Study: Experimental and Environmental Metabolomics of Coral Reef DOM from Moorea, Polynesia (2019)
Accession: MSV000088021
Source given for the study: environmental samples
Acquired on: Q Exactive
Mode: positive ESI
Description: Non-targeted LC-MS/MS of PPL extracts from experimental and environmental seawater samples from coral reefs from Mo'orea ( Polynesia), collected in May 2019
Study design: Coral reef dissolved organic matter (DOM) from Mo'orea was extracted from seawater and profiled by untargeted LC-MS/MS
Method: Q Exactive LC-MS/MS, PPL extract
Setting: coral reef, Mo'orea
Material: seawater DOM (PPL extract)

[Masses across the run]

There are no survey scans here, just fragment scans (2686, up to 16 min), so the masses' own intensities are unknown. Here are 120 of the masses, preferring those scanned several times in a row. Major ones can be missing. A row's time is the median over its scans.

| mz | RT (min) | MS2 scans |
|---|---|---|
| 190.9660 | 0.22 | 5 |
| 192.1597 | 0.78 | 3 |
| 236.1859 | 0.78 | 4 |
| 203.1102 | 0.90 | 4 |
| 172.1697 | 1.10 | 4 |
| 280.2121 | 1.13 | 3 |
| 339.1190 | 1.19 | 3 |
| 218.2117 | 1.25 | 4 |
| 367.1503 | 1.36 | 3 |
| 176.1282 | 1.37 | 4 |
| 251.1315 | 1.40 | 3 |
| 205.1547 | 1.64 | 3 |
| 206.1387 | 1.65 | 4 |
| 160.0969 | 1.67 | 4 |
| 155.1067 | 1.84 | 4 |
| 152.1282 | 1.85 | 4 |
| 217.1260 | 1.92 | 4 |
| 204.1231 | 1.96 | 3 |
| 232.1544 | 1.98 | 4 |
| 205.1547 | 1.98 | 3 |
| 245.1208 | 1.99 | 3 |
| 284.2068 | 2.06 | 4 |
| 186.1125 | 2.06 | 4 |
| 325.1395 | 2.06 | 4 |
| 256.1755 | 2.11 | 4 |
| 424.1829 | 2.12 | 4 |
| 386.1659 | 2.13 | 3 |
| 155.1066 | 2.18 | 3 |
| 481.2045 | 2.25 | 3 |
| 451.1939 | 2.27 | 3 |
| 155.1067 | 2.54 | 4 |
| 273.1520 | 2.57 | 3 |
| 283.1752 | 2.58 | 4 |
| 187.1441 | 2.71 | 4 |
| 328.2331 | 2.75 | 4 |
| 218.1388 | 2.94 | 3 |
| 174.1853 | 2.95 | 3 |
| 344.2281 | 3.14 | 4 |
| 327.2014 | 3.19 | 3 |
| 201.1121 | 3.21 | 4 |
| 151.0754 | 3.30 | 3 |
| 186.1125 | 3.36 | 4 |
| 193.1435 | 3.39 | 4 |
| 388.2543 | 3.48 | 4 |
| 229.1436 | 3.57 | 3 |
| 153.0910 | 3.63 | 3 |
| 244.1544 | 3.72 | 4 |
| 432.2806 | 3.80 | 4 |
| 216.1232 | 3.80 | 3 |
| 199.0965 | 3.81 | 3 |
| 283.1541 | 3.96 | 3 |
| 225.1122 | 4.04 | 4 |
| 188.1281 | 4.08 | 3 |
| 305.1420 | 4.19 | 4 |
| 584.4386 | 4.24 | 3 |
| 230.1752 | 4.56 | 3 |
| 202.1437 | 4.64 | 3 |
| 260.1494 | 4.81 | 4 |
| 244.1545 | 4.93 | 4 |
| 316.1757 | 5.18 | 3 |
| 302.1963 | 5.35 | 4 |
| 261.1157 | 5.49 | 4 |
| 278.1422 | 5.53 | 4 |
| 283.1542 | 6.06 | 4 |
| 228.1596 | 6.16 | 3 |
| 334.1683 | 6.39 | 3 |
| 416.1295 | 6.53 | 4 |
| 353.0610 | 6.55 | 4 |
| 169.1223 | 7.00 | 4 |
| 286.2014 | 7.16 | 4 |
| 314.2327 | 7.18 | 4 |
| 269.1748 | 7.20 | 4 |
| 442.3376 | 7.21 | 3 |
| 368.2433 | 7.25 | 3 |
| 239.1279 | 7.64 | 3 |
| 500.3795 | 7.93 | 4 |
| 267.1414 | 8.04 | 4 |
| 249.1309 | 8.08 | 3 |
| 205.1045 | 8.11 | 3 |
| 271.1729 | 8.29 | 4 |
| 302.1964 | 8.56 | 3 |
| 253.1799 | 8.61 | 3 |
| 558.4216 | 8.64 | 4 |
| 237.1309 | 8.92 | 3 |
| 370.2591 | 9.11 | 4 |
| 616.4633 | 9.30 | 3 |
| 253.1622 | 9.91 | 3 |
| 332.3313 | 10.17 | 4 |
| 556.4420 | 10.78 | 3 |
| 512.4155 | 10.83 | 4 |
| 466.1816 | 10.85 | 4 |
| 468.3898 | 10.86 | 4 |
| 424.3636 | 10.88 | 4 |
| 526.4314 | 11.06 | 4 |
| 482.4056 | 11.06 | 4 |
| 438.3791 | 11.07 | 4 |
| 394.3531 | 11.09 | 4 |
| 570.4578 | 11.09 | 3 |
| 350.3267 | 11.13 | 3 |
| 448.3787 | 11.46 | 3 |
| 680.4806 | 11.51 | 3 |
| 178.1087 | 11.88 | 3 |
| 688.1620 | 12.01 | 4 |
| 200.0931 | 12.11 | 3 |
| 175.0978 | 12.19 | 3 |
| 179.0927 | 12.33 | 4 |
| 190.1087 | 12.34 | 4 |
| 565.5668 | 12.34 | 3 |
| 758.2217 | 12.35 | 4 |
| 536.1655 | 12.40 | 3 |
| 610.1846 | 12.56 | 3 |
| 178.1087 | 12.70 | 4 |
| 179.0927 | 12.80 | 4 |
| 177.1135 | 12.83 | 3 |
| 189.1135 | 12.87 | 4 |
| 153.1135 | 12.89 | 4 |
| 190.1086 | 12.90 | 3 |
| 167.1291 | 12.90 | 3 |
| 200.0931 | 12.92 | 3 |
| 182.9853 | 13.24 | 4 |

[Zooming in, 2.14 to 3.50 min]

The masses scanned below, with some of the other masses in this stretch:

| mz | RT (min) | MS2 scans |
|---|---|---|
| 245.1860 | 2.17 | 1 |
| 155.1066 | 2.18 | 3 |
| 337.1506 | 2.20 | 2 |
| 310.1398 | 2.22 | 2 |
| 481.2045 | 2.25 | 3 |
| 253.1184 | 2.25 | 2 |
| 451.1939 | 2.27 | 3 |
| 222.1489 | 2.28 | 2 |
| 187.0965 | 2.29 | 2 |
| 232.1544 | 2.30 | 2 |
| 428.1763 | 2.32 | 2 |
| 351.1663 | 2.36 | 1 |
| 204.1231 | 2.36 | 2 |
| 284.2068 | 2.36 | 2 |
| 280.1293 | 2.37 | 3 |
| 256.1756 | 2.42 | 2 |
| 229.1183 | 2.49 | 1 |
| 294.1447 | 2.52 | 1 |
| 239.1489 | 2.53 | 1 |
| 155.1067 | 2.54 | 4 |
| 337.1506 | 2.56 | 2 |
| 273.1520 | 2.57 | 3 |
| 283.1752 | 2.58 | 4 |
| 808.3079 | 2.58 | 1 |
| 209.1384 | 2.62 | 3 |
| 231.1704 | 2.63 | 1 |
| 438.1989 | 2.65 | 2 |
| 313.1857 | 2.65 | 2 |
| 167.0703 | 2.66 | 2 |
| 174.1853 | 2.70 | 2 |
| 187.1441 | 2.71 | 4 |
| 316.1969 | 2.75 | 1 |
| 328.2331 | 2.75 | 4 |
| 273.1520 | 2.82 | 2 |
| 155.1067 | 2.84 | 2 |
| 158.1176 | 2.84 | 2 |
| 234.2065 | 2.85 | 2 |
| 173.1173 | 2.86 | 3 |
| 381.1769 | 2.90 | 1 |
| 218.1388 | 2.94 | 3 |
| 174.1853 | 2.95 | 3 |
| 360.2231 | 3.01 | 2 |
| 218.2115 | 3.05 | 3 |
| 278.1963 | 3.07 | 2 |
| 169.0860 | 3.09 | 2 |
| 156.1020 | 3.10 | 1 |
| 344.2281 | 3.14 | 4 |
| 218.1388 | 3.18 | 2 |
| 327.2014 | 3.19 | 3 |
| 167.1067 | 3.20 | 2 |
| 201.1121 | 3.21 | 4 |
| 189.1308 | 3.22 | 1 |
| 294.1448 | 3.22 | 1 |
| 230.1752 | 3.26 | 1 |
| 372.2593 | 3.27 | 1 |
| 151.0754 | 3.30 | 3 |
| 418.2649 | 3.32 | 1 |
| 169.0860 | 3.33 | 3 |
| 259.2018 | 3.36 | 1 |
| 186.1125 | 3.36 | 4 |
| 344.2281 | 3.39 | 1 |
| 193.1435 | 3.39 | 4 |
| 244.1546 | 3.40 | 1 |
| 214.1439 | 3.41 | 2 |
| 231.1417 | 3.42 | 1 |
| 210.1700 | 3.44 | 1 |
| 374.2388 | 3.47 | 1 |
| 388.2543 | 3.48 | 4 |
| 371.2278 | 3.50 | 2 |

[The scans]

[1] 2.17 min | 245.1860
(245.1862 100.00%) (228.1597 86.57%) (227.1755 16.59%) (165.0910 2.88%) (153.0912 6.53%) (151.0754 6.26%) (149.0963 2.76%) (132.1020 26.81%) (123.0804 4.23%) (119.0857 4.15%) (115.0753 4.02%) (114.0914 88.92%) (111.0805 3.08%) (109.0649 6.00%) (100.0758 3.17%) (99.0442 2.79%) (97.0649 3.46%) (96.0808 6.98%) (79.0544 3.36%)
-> [M+H]+ of C12H24N2O3, probably N-(6-aminohexanoyl)-6-aminohexanoic acid, NCCCCCC(=O)NCCCCCC(=O)O. Confidence 0.72. Likely class: Fatty Acyls.
Structure candidates for C12H24N2O3 [M+H]+, most likely first:
  N-(6-aminohexanoyl)-6-aminohexanoic acid, NCCCCCC(=O)NCCCCCC(=O)O 0.72
  other 0.28
Peaks:
  96.0808: C6H10N+
  109.0649: C7H9O+
  114.0914: C6H12NO+
  115.0753: C6H11O2+
  119.0857: C9H11+
  132.1020: C6H14NO2+
  153.0912: C9H13O2+
  227.1755: C12H23N2O2+ loss of H2O
  228.1597: C12H22NO3+ loss of NH3
  245.1862: precursor

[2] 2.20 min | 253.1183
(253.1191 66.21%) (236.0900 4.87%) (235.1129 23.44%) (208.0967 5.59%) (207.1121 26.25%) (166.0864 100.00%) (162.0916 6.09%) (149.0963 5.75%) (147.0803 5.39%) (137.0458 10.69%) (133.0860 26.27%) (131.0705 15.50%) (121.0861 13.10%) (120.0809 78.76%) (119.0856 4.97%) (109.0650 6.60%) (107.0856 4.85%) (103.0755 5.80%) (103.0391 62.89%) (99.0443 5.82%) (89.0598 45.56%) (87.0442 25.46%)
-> Tentatively Ser-phe, NC(CO)C(=O)NC(Cc1ccccc1)C(=O)O or a related isomer (C12H16N2O4, [M+H]+). Confidence 0.58. Likely class: Carboxylic acids and derivatives.
Peaks:
  87.0442: C4H7O2+
  89.0598: C4H9O2+
  99.0443: C5H7O2+
  103.0391: C4H7O3+
  103.0755: C5H11O2+
  107.0856: C8H11+
  109.0650: C7H9O+
  119.0856: C9H11+
  120.0809: C8H10N+
  131.0705: C6H11O3+
  133.0860: C6H13O3+
  147.0803: C10H11O+
  149.0963: C10H13O+
  162.0916: C10H12NO+ loss of C2H5NO3
  166.0864: C9H12NO2+ loss of C3H5NO2
  207.1121: C11H15N2O2+ loss of CH2O2
  208.0967: C11H14NO3+ loss of CH3NO
  253.1191: precursor

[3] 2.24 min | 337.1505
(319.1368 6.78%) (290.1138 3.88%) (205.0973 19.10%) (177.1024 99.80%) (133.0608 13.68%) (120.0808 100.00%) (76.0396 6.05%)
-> Tentatively NCC(=O)NC(Cc1ccccc1)C(=O)NCC(=O)NCC(=O)O or a related isomer (C15H20N4O5, [M+H]+). Confidence 0.68. Likely class: Polypeptides.
Peaks:
  76.0396: C2H6NO2+
  120.0808: C8H10N+
  133.0608: C4H9N2O3+
  177.1024: C10H13N2O+
  205.0973: C11H13N2O2+

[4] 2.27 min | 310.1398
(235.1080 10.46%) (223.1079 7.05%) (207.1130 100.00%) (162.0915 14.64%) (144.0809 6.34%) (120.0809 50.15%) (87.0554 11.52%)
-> [M+H]+ of C14H19N3O5; probably Ser-Phe-Gly, NC(CO)C(=O)NC(Cc1ccccc1)C(=O)NCC(=O)O or a near isomer. Confidence 0.76. Likely class: Polypeptides.
Peaks:
  87.0554: C3H7N2O+
  120.0809: C8H10N+
  144.0809: C10H10N+
  162.0915: C10H12NO+
  207.1130: C11H15N2O2+
  223.1079: C11H15N2O3+ loss of C3H5NO2
  235.1080: C12H15N2O3+ loss of C2H5NO2

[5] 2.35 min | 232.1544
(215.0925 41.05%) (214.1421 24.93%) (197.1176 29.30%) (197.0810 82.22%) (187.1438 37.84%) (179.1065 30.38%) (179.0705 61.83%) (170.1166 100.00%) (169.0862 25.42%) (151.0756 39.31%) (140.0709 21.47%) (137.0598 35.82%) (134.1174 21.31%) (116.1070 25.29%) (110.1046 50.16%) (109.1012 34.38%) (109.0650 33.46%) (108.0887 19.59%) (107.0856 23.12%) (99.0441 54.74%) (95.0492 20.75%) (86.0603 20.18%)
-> Ion formula C11H22NO4+; adduct and structure open. A better scan would help confirm this. Confidence 0.93.
Peaks:
  86.0603: C4H8NO+
  95.0492: C6H7O+
  99.0441: C5H7O2+
  107.0856: C8H11+
  109.0650: C7H9O+
  109.1012: C8H13+
  116.1070: C6H14NO+
  134.1174: C6H16NO2+ loss of C5H6O2
  137.0598: C8H9O2+
  151.0756: C9H11O2+
  169.0862: C9H13O3+
  179.1065: C11H15O2+ loss of 2 H2O + NH3
  197.1176: C11H17O3+ loss of H2O + NH3

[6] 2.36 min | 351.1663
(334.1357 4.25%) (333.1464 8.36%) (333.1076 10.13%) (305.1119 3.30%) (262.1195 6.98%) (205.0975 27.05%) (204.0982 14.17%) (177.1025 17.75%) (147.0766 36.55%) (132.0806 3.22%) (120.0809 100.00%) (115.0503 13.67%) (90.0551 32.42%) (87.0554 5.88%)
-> Level 3: related to the [M+H]+ ion of PheGlyGlyPhe, NC(Cc1ccccc1)C(=O)NCC(=O)NCC(=O)NC(Cc1ccccc1)C(=O)O, with -C6H4 (-76.0313 Da). Formula C16H22N4O5, [M+H]+. The scaffold is a hypothesis.
Peaks:
  87.0554: C3H7N2O+
  90.0551: C3H8NO2+
  115.0503: C4H7N2O2+
  120.0809: C8H10N+
  132.0806: C9H10N+
  147.0766: C5H11N2O3+
  177.1025: C10H13N2O+
  204.0982: C7H14N3O4+
  205.0975: C11H13N2O2+
  262.1195: C13H16N3O3+ loss of C3H7NO2

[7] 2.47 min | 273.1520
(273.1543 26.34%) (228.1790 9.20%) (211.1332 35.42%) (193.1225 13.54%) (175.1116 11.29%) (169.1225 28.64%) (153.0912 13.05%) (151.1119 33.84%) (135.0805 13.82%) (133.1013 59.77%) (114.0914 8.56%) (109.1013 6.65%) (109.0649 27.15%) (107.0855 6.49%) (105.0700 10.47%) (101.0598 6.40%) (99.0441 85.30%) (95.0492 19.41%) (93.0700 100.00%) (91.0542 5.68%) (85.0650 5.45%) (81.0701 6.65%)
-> Ion formula probably C14H25O3S+. Confidence 0.76.
Peaks:
  81.0701: C6H9+
  85.0650: C5H9O+
  91.0542: C7H7+
  93.0700: C7H9+
  95.0492: C6H7O+
  99.0441: C5H7O2+
  101.0598: C5H9O2+
  105.0700: C8H9+
  107.0855: C8H11+
  109.0649: C7H9O+
  109.1013: C8H13+
  133.1013: C10H13+
  135.0805: C9H11O+
  151.1119: C10H15O+
  153.0912: C9H13O2+
  169.1225: C10H17O2+
  175.1116: C12H15O+
  193.1225: C12H17O2+
  211.1332: C12H19O3+ loss of C2H6S
  273.1543: precursor

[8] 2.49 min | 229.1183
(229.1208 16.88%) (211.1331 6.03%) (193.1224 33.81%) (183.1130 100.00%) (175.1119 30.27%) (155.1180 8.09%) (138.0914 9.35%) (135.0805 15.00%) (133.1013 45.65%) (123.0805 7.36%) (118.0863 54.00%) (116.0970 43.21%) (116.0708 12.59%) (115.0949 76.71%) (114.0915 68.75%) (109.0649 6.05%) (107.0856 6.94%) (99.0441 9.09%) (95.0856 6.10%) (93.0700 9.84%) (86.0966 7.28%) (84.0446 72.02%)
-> Tentatively Pyroglutamylvaline, CC(C)C(NC(=O)C1CCC(=O)N1)C(=O)O or a related isomer (C10H16N2O4, [M+H]+). Confidence 0.53. Likely class: Carboxylic acids and derivatives.
Peaks:
  84.0446: C4H6NO+
  86.0966: C5H12N+
  93.0700: C7H9+
  95.0856: C7H11+
  99.0441: C5H7O2+
  107.0856: C8H11+
  109.0649: C7H9O+
  114.0915: C6H12NO+
  116.0708: C5H10NO2+
  118.0863: C5H12NO2+
  135.0805: C9H11O+ loss of CH6N2O3
  138.0914: C8H12NO+ loss of C2H5NO3
  155.1180: C8H15N2O+ loss of C2H2O3
  183.1130: C9H15N2O2+ loss of CH2O2
  229.1208: precursor

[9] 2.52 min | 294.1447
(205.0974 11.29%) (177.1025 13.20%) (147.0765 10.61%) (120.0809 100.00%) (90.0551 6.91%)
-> Tentatively Ala-Gly-Phe, CC(N)C(=O)NCC(=O)NC(Cc1ccccc1)C(=O)O or a related isomer (C14H19N3O4, [M+H]+). Confidence 0.50.
Peaks:
  90.0551: C3H8NO2+
  120.0809: C8H10N+
  147.0765: C5H11N2O3+
  177.1025: C10H13N2O+
  205.0974: C11H13N2O2+ loss of C3H7NO2

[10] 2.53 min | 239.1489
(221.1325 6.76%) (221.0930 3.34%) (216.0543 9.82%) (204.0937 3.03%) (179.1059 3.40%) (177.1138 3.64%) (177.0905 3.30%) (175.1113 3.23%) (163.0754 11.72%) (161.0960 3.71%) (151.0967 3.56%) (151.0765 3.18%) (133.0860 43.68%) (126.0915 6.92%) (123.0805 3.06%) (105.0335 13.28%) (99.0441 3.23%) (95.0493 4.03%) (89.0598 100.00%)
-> Tentatively pentaethylene glycol, OCCOCCOCCOCCOCCO (C10H22O6, [M+H]+). Confidence 0.62. Likely class: Organooxygen compounds.
Structure candidates for C10H22O6 [M+H]+, most likely first:
  pentaethylene glycol, OCCOCCOCCOCCOCCO 0.62
  other 0.38
Peaks:
  89.0598: C4H9O2+
  95.0493: C6H7O+
  105.0335: C7H5O+
  133.0860: C6H13O3+

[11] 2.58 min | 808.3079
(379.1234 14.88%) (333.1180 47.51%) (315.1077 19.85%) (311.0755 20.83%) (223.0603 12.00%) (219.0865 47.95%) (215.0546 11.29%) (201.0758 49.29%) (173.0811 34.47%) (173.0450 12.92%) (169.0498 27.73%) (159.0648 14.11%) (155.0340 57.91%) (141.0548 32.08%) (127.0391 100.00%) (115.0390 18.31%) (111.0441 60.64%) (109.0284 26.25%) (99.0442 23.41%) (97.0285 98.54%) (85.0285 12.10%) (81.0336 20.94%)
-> Ion formula probably C31H54NO23+. Confidence 0.54.
Peaks:
  81.0336: C5H5O+
  85.0285: C4H5O2+
  97.0285: C5H5O2+
  99.0442: C5H7O2+
  109.0284: C6H5O2+
  111.0441: C6H7O2+
  115.0390: C5H7O3+
  127.0391: C6H7O3+
  141.0548: C7H9O3+
  155.0340: C7H7O4+
  159.0648: C7H11O4+
  169.0498: C8H9O4+
  173.0450: C7H9O5+
  173.0811: C8H13O4+
  201.0758: C9H13O5+
  215.0546: C9H11O6+
  219.0865: C9H15O6+
  223.0603: C11H11O5+
  311.0755: C14H15O8+
  315.1077: C14H19O8+
  333.1180: C14H21O9+
  379.1234: C15H23O11+

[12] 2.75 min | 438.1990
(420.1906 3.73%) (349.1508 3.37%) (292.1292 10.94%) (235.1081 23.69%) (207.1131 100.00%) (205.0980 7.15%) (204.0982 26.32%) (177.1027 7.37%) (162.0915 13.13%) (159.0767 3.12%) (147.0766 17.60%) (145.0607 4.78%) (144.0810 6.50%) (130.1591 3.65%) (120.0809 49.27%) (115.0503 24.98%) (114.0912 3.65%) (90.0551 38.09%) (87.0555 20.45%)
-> C19H28N5O7+; most likely C19H27N5O7 as [M+H]+. No structure assigned. Confidence 0.97. Likely class: Polypeptides.
Peaks:
  87.0555: C3H7N2O+
  90.0551: C3H8NO2+
  115.0503: C4H7N2O2+
  120.0809: C8H10N+
  144.0810: C10H10N+
  145.0607: C5H9N2O3+
  147.0766: C5H11N2O3+
  162.0915: C10H12NO+
  177.1027: C10H13N2O+
  204.0982: C7H14N3O4+
  205.0980: C11H13N2O2+
  207.1131: C11H15N2O2+
  235.1081: C12H15N2O3+
  292.1292: C14H18N3O4+

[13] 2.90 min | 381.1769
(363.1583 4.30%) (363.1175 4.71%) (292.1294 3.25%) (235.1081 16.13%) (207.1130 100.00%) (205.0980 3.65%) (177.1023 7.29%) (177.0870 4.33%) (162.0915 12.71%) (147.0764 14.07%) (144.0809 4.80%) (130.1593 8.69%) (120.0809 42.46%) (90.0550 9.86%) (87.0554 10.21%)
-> C17H25N4O6+; most likely C17H24N4O6 as [M+H]+. No structure assigned. Confidence 1.00. Likely class: Polypeptides.
Peaks:
  87.0554: C3H7N2O+
  90.0550: C3H8NO2+
  120.0809: C8H10N+
  130.1593: C8H20N+
  144.0809: C10H10N+
  147.0764: C5H11N2O3+
  162.0915: C10H12NO+
  177.0870: C6H13N2O4+
  177.1023: C10H13N2O+
  207.1130: C11H15N2O2+
  235.1081: C12H15N2O3+

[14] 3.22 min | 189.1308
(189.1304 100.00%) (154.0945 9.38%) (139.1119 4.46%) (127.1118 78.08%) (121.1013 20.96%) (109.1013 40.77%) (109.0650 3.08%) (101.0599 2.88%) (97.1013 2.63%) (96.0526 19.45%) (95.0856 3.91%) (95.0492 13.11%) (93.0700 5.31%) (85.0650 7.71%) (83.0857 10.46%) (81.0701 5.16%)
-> Ion formula probably C10H21OS+. Confidence 0.72.
Peaks:
  81.0701: C6H9+
  83.0857: C6H11+
  85.0650: C5H9O+
  93.0700: C7H9+
  95.0856: C7H11+
  109.1013: C8H13+
  127.1118: C8H15O+ loss of C2H6S
  139.1119: C9H15O+
  189.1304: precursor

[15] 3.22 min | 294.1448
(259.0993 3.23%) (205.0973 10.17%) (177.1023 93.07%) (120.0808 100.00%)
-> Tentatively Gly-Phe-Ala, CC(NC(=O)C(Cc1ccccc1)NC(=O)CN)C(=O)O or a related isomer (C14H19N3O4, [M+H]+). Confidence 0.50. Likely class: Carboxylic acids and derivatives.
Peaks:
  120.0808: C8H10N+
  177.1023: C10H13N2O+
  205.0973: C11H13N2O2+ loss of C3H7NO2

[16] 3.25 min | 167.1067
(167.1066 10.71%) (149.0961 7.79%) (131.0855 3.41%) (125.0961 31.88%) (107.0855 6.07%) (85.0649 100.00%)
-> Ion formula C10H15O2+; adduct and structure open. Confidence 1.00.
Peaks:
  85.0649: C5H9O+ loss of C5H6O
  107.0855: C8H11+ loss of C2H4O2
  125.0961: C8H13O+ loss of C2H2O
  149.0961: C10H13O+ loss of H2O
  167.1066: precursor

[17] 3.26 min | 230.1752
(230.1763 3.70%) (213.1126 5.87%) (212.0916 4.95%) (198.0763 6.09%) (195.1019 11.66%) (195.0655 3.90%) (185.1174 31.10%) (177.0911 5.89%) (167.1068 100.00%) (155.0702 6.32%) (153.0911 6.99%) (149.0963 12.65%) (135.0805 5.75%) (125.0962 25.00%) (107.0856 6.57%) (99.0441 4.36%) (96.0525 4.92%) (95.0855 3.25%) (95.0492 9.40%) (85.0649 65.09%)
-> Ion formula C12H24NO3+; adduct and structure open. Confidence 0.99.
Peaks:
  85.0649: C5H9O+
  95.0492: C6H7O+
  99.0441: C5H7O2+
  107.0856: C8H11+
  125.0962: C8H13O+
  135.0805: C9H11O+
  149.0963: C10H13O+
  153.0911: C9H13O2+
  167.1068: C10H15O2+
  185.1174: C10H17O3+ loss of C2H7N
  230.1763: precursor

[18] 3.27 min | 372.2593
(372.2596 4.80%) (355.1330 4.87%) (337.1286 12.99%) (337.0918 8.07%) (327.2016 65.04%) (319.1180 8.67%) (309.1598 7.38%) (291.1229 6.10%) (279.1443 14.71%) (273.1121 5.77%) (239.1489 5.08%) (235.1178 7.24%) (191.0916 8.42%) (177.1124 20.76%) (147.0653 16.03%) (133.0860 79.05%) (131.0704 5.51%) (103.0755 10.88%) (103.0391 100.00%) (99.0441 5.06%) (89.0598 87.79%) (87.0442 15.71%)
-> C16H38NO8+; most likely C16H34O8 as [M+NH4]+. No structure assigned. Confidence 0.94. Likely class: Organooxygen compounds.
Peaks:
  87.0442: C4H7O2+
  89.0598: C4H9O2+
  99.0441: C5H7O2+
  103.0391: C4H7O3+
  103.0755: C5H11O2+
  131.0704: C6H11O3+
  133.0860: C6H13O3+
  147.0653: C6H11O4+
  177.1124: C8H17O4+
  191.0916: C8H15O5+
  239.1489: C10H23O6+
  327.2016: C14H31O8+ loss of C2H7N
  372.2596: precursor

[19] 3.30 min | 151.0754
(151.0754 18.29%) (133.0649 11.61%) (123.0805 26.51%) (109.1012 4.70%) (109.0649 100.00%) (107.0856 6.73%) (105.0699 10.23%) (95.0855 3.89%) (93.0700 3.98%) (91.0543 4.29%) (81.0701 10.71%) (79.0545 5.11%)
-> Ion formula C9H11O2+; adduct and structure open. Confidence 1.00.
Peaks:
  79.0545: C6H7+ loss of C3H4O2
  81.0701: C6H9+ loss of C3H2O2
  91.0543: C7H7+ loss of C2H4O2
  105.0699: C8H9+ loss of CH2O2
  107.0856: C8H11+ loss of CO2
  109.0649: C7H9O+ loss of C2H2O
  133.0649: C9H9O+ loss of H2O
  151.0754: precursor

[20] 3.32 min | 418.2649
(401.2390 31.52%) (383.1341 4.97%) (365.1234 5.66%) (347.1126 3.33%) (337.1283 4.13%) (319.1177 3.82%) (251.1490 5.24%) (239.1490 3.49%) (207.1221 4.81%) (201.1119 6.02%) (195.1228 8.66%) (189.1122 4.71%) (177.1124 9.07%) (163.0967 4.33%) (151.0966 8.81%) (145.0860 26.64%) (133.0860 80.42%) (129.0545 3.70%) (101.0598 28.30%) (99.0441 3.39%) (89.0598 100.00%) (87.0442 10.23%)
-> C17H40NO10+; most likely C17H36O10 as [M+NH4]+. No structure assigned. Confidence 0.99.
Peaks:
  87.0442: C4H7O2+
  89.0598: C4H9O2+
  101.0598: C5H9O2+
  133.0860: C6H13O3+
  145.0860: C7H13O3+
  151.0966: C6H15O4+
  163.0967: C7H15O4+
  177.1124: C8H17O4+
  189.1122: C9H17O4+
  195.1228: C8H19O5+
  201.1119: C10H17O4+
  207.1221: C9H19O5+
  401.2390: C17H37O10+ loss of NH3

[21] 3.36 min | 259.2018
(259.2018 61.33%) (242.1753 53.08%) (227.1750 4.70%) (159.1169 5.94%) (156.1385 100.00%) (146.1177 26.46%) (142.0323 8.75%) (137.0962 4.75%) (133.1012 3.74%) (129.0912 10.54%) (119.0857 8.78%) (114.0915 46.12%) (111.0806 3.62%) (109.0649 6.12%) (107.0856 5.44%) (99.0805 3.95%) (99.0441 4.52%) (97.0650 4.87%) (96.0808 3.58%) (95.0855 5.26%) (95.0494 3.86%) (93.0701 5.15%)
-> C13H27N2O3+; most likely C13H26N2O3 as [M+H]+. No structure assigned. Confidence 0.95.
Peaks:
  93.0701: C7H9+
  95.0855: C7H11+
  97.0650: C6H9O+
  99.0441: C5H7O2+
  107.0856: C8H11+
  109.0649: C7H9O+
  114.0915: C6H12NO+
  119.0857: C9H11+
  129.0912: C7H13O2+
  137.0962: C9H13O+
  146.1177: C7H16NO2+
  156.1385: C9H18NO+
  159.1169: C12H15+
  227.1750: C12H23N2O2+ loss of CH4O
  242.1753: C13H24NO3+ loss of NH3
  259.2018: precursor

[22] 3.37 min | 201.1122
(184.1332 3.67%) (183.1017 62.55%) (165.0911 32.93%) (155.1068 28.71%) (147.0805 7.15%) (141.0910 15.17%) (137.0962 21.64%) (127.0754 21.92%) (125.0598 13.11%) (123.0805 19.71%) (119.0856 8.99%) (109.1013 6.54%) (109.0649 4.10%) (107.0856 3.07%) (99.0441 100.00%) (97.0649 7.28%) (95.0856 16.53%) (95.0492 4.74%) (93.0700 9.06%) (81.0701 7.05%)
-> C10H17O4+; most likely C10H16O4 as [M+H]+. No structure assigned. Confidence 0.92.
Structure candidates for C10H16O4 [M+H]+, most likely first:
  6,9-dioxo-decanoic acid, CC(=O)CCC(=O)CCCCC(=O)O 0.16
  other 0.84
Peaks:
  81.0701: C6H9+
  93.0700: C7H9+
  95.0492: C6H7O+
  95.0856: C7H11+
  97.0649: C6H9O+
  99.0441: C5H7O2+
  109.0649: C7H9O+ loss of C3H8O3
  109.1013: C8H13+ loss of C2H4O4
  119.0856: C9H11+
  125.0598: C7H9O2+ loss of C3H8O2
  127.0754: C7H11O2+ loss of C3H6O2
  137.0962: C9H13O+ loss of CH2O2 + H2O
  141.0910: C8H13O2+ loss of C2H4O2
  147.0805: C10H11O+ loss of 3 H2O
  155.1068: C9H15O2+ loss of CH2O2
  165.0911: C10H13O2+ loss of 2 H2O
  183.1017: C10H15O3+ loss of H2O

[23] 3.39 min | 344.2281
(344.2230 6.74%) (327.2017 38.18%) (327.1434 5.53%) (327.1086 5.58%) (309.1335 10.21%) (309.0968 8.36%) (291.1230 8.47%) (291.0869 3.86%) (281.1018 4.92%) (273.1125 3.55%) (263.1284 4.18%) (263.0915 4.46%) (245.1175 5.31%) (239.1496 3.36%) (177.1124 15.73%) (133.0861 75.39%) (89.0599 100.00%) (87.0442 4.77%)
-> [M+NH4]+ of C14H30O8: heptaethylene glycol, OCCOCCOCCOCCOCCOCCOCCO, or an isomer much like it. Confidence 0.90.
Structure candidates for C14H30O8 [M+NH4]+, most likely first:
  heptaethylene glycol, OCCOCCOCCOCCOCCOCCOCCO 0.15
  other 0.85
Peaks:
  87.0442: C4H7O2+
  89.0599: C4H9O2+
  133.0861: C6H13O3+
  177.1124: C8H17O4+
  327.2017: C14H31O8+ loss of NH3

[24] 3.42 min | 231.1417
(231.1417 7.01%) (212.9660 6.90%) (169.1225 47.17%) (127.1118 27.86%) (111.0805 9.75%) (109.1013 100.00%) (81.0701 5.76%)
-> Ion formula C12H23O2S+; adduct and structure open. Confidence 0.99.
Peaks:
  81.0701: C6H9+
  109.1013: C8H13+
  111.0805: C7H11O+
  127.1118: C8H15O+
  169.1225: C10H17O2+ loss of C2H6S
  231.1417: precursor

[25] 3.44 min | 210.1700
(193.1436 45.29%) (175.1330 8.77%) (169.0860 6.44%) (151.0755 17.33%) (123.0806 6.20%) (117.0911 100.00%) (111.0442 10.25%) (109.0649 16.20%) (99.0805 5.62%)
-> C9H24NO4+; most likely C9H20O4 as [M+NH4]+. No structure assigned. Confidence 0.95. Likely class: Organooxygen compounds.
Structure candidates for C9H20O4 [M+NH4]+, most likely first:
  1-[2-(2-hydroxypropoxy)propoxy]propan-2-ol, CC(O)COCC(C)OCC(C)O 0.12
  3-[3-(3-hydroxypropoxy)propoxy]propan-1-ol, OCCCOCCCOCCCO 0.08
  other 0.80
Peaks:
  99.0805: C6H11O+
  109.0649: C7H9O+
  117.0911: C6H13O2+
  175.1330: C9H19O3+ loss of H2O + NH3
  193.1436: C9H21O4+ loss of NH3

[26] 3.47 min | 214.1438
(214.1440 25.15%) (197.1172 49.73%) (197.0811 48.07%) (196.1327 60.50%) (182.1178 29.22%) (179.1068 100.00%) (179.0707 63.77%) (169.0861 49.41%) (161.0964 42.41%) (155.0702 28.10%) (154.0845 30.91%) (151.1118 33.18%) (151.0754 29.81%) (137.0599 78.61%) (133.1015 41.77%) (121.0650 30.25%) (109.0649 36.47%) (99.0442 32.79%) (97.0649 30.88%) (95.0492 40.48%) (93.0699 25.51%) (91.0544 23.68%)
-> Ion formula C11H20NO3+; adduct and structure open. Confidence 0.97.
Peaks:
  91.0544: C7H7+
  93.0699: C7H9+
  95.0492: C6H7O+
  97.0649: C6H9O+
  99.0442: C5H7O2+
  109.0649: C7H9O+
  121.0650: C8H9O+
  133.1015: C10H13+
  137.0599: C8H9O2+
  151.0754: C9H11O2+
  151.1118: C10H15O+ loss of CH5NO2
  155.0702: C8H11O3+ loss of C3H9N
  161.0964: C11H13O+ loss of 2 H2O + NH3
  169.0861: C9H13O3+ loss of C2H7N
  179.1068: C11H15O2+ loss of H2O + NH3
  182.1178: C10H16NO2+ loss of CH4O
  196.1327: C11H18NO2+ loss of H2O
  197.1172: C11H17O3+ loss of NH3
  214.1440: precursor

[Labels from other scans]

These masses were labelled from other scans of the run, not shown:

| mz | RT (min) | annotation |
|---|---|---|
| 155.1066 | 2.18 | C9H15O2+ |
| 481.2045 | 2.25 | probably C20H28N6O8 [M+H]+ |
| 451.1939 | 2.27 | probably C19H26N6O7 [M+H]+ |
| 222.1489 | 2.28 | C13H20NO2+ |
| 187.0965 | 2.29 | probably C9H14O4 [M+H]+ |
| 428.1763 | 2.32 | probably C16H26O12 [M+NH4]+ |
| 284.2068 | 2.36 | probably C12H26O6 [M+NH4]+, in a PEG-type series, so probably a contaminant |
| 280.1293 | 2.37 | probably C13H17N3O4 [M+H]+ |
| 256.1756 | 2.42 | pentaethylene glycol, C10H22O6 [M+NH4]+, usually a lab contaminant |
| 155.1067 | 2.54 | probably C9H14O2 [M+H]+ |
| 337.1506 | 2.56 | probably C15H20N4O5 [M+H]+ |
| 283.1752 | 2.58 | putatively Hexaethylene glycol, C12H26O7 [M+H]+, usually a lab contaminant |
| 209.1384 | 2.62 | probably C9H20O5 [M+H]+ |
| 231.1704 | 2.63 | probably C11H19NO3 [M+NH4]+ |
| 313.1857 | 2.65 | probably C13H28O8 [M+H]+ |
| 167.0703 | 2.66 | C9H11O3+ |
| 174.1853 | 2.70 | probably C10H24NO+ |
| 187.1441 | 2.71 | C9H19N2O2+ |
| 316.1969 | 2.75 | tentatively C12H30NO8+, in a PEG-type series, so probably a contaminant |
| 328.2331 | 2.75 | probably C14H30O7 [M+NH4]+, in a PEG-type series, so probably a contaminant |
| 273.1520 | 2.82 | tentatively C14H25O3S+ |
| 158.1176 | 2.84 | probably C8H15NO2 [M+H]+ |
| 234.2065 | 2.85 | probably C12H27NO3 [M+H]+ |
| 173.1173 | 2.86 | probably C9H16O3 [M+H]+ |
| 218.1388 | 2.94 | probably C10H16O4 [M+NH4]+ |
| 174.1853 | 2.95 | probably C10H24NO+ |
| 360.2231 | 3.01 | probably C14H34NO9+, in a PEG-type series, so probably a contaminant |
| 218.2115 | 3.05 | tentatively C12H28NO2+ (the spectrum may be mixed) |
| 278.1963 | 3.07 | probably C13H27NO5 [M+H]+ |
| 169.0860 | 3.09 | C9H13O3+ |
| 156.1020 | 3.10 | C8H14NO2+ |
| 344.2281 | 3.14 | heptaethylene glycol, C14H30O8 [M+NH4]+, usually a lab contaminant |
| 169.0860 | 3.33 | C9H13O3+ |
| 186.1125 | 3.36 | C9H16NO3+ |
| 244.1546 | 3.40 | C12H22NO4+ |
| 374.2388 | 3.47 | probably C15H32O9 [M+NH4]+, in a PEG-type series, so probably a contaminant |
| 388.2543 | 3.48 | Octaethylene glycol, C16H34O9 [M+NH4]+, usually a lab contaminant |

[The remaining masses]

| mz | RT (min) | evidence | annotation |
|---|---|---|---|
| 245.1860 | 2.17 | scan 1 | likely N-(6-aminohexanoyl)-6-aminohexanoic acid, C12H24N2O3 [M+H]+, usually a lab contaminant |
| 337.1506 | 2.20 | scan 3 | tentatively NCC(=O)NC(Cc1ccccc1)C(=O)NCC(=O)NCC(=O)O or an isomer, C15H20N4O5 [M+H]+ |
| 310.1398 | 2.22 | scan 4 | likely Ser-Phe-Gly or an isomer, C14H19N3O5 [M+H]+ |
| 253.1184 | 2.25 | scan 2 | tentatively Ser-phe or an isomer, C12H16N2O4 [M+H]+ |
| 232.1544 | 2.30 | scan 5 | probably C11H22NO4+ |
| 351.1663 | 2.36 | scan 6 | probably C16H22N4O5 [M+H]+ |
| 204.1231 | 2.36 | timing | probably [M+NH4]+ of the molecule that gives 187.0965 (C9H14O4) |
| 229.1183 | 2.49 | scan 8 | tentatively Pyroglutamylvaline or an isomer, C10H16N2O4 [M+H]+ |
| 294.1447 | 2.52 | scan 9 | tentatively Ala-Gly-Phe or an isomer, C14H19N3O4 [M+H]+ |
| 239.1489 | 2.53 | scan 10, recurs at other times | tentatively pentaethylene glycol, C10H22O6 [M+H]+, usually a lab contaminant (perhaps background, or a peak's tail) |
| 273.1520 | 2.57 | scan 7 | tentatively C14H25O3S+ |
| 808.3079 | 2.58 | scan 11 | tentatively C31H54NO23+ |
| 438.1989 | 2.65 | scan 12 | probably C19H27N5O7 [M+H]+ |
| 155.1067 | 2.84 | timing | probably [M+H-H2O]+ of the molecule that gives 173.1173 (C9H16O3) |
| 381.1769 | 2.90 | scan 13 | probably C17H24N4O6 [M+H]+ |
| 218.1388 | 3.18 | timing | probably [M+NH4]+ of the molecule that gives 201.1121 (C10H16O4) |
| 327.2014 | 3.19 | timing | probably [M+H]+ of the molecule that gives 344.2281 (heptaethylene glycol), usually a lab contaminant |
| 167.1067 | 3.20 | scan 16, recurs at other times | C10H15O2+ (perhaps background, or a peak's tail) |
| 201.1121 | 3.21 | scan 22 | probably C10H16O4 [M+H]+ |
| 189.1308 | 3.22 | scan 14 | tentatively C10H21OS+ |
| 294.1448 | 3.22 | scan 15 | tentatively Gly-Phe-Ala or an isomer, C14H19N3O4 [M+H]+ |
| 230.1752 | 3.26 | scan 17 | C12H24NO3+ |
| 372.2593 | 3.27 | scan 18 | probably C16H34O8 [M+NH4]+, in a PEG-type series, so probably a contaminant |
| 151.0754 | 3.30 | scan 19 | C9H11O2+ |
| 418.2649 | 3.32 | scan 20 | probably C17H36O10 [M+NH4]+, in a PEG-type series, so probably a contaminant |
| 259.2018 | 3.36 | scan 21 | probably C13H26N2O3 [M+H]+ |
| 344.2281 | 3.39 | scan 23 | heptaethylene glycol or an isomer, C14H30O8 [M+NH4]+, usually a lab contaminant |
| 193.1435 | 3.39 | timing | probably [M+H]+ of the molecule that gives 210.1700 (C9H20O4) |
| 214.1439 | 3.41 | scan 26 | C11H20NO3+ |
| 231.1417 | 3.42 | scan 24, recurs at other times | C12H23O2S+ (perhaps background, or a peak's tail) |
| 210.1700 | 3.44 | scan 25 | probably C9H20O4 [M+NH4]+ |
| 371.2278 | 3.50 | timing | probably [M+H]+ of the molecule that gives 388.2543 (Octaethylene glycol), usually a lab contaminant |

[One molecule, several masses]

- At 2.29 min, 2 masses probably come from one molecule, C9H14O4: 187.0965 [M+H]+ and 204.1231 [M+NH4]+.
- At 2.86 min, 2 masses probably come from one molecule, C9H16O3: 173.1173 [M+H]+ and 155.1067 [M+H-H2O]+.
- At 3.14 min, 2 masses probably come from one molecule, heptaethylene glycol (C14H30O8), usually a lab contaminant: 344.2281 [M+NH4]+ and 327.2014 [M+H]+.
- At 3.21 min, 2 masses probably come from one molecule, C10H16O4: 201.1121 [M+H]+ and 218.1388 [M+NH4]+.
- At 3.44 min, 2 masses probably come from one molecule, C9H20O4: 210.1700 [M+NH4]+ and 193.1435 [M+H]+.
- At 3.48 min, 2 masses probably come from one molecule, Octaethylene glycol (C16H34O9), usually a lab contaminant: 388.2543 [M+NH4]+ and 371.2278 [M+H]+.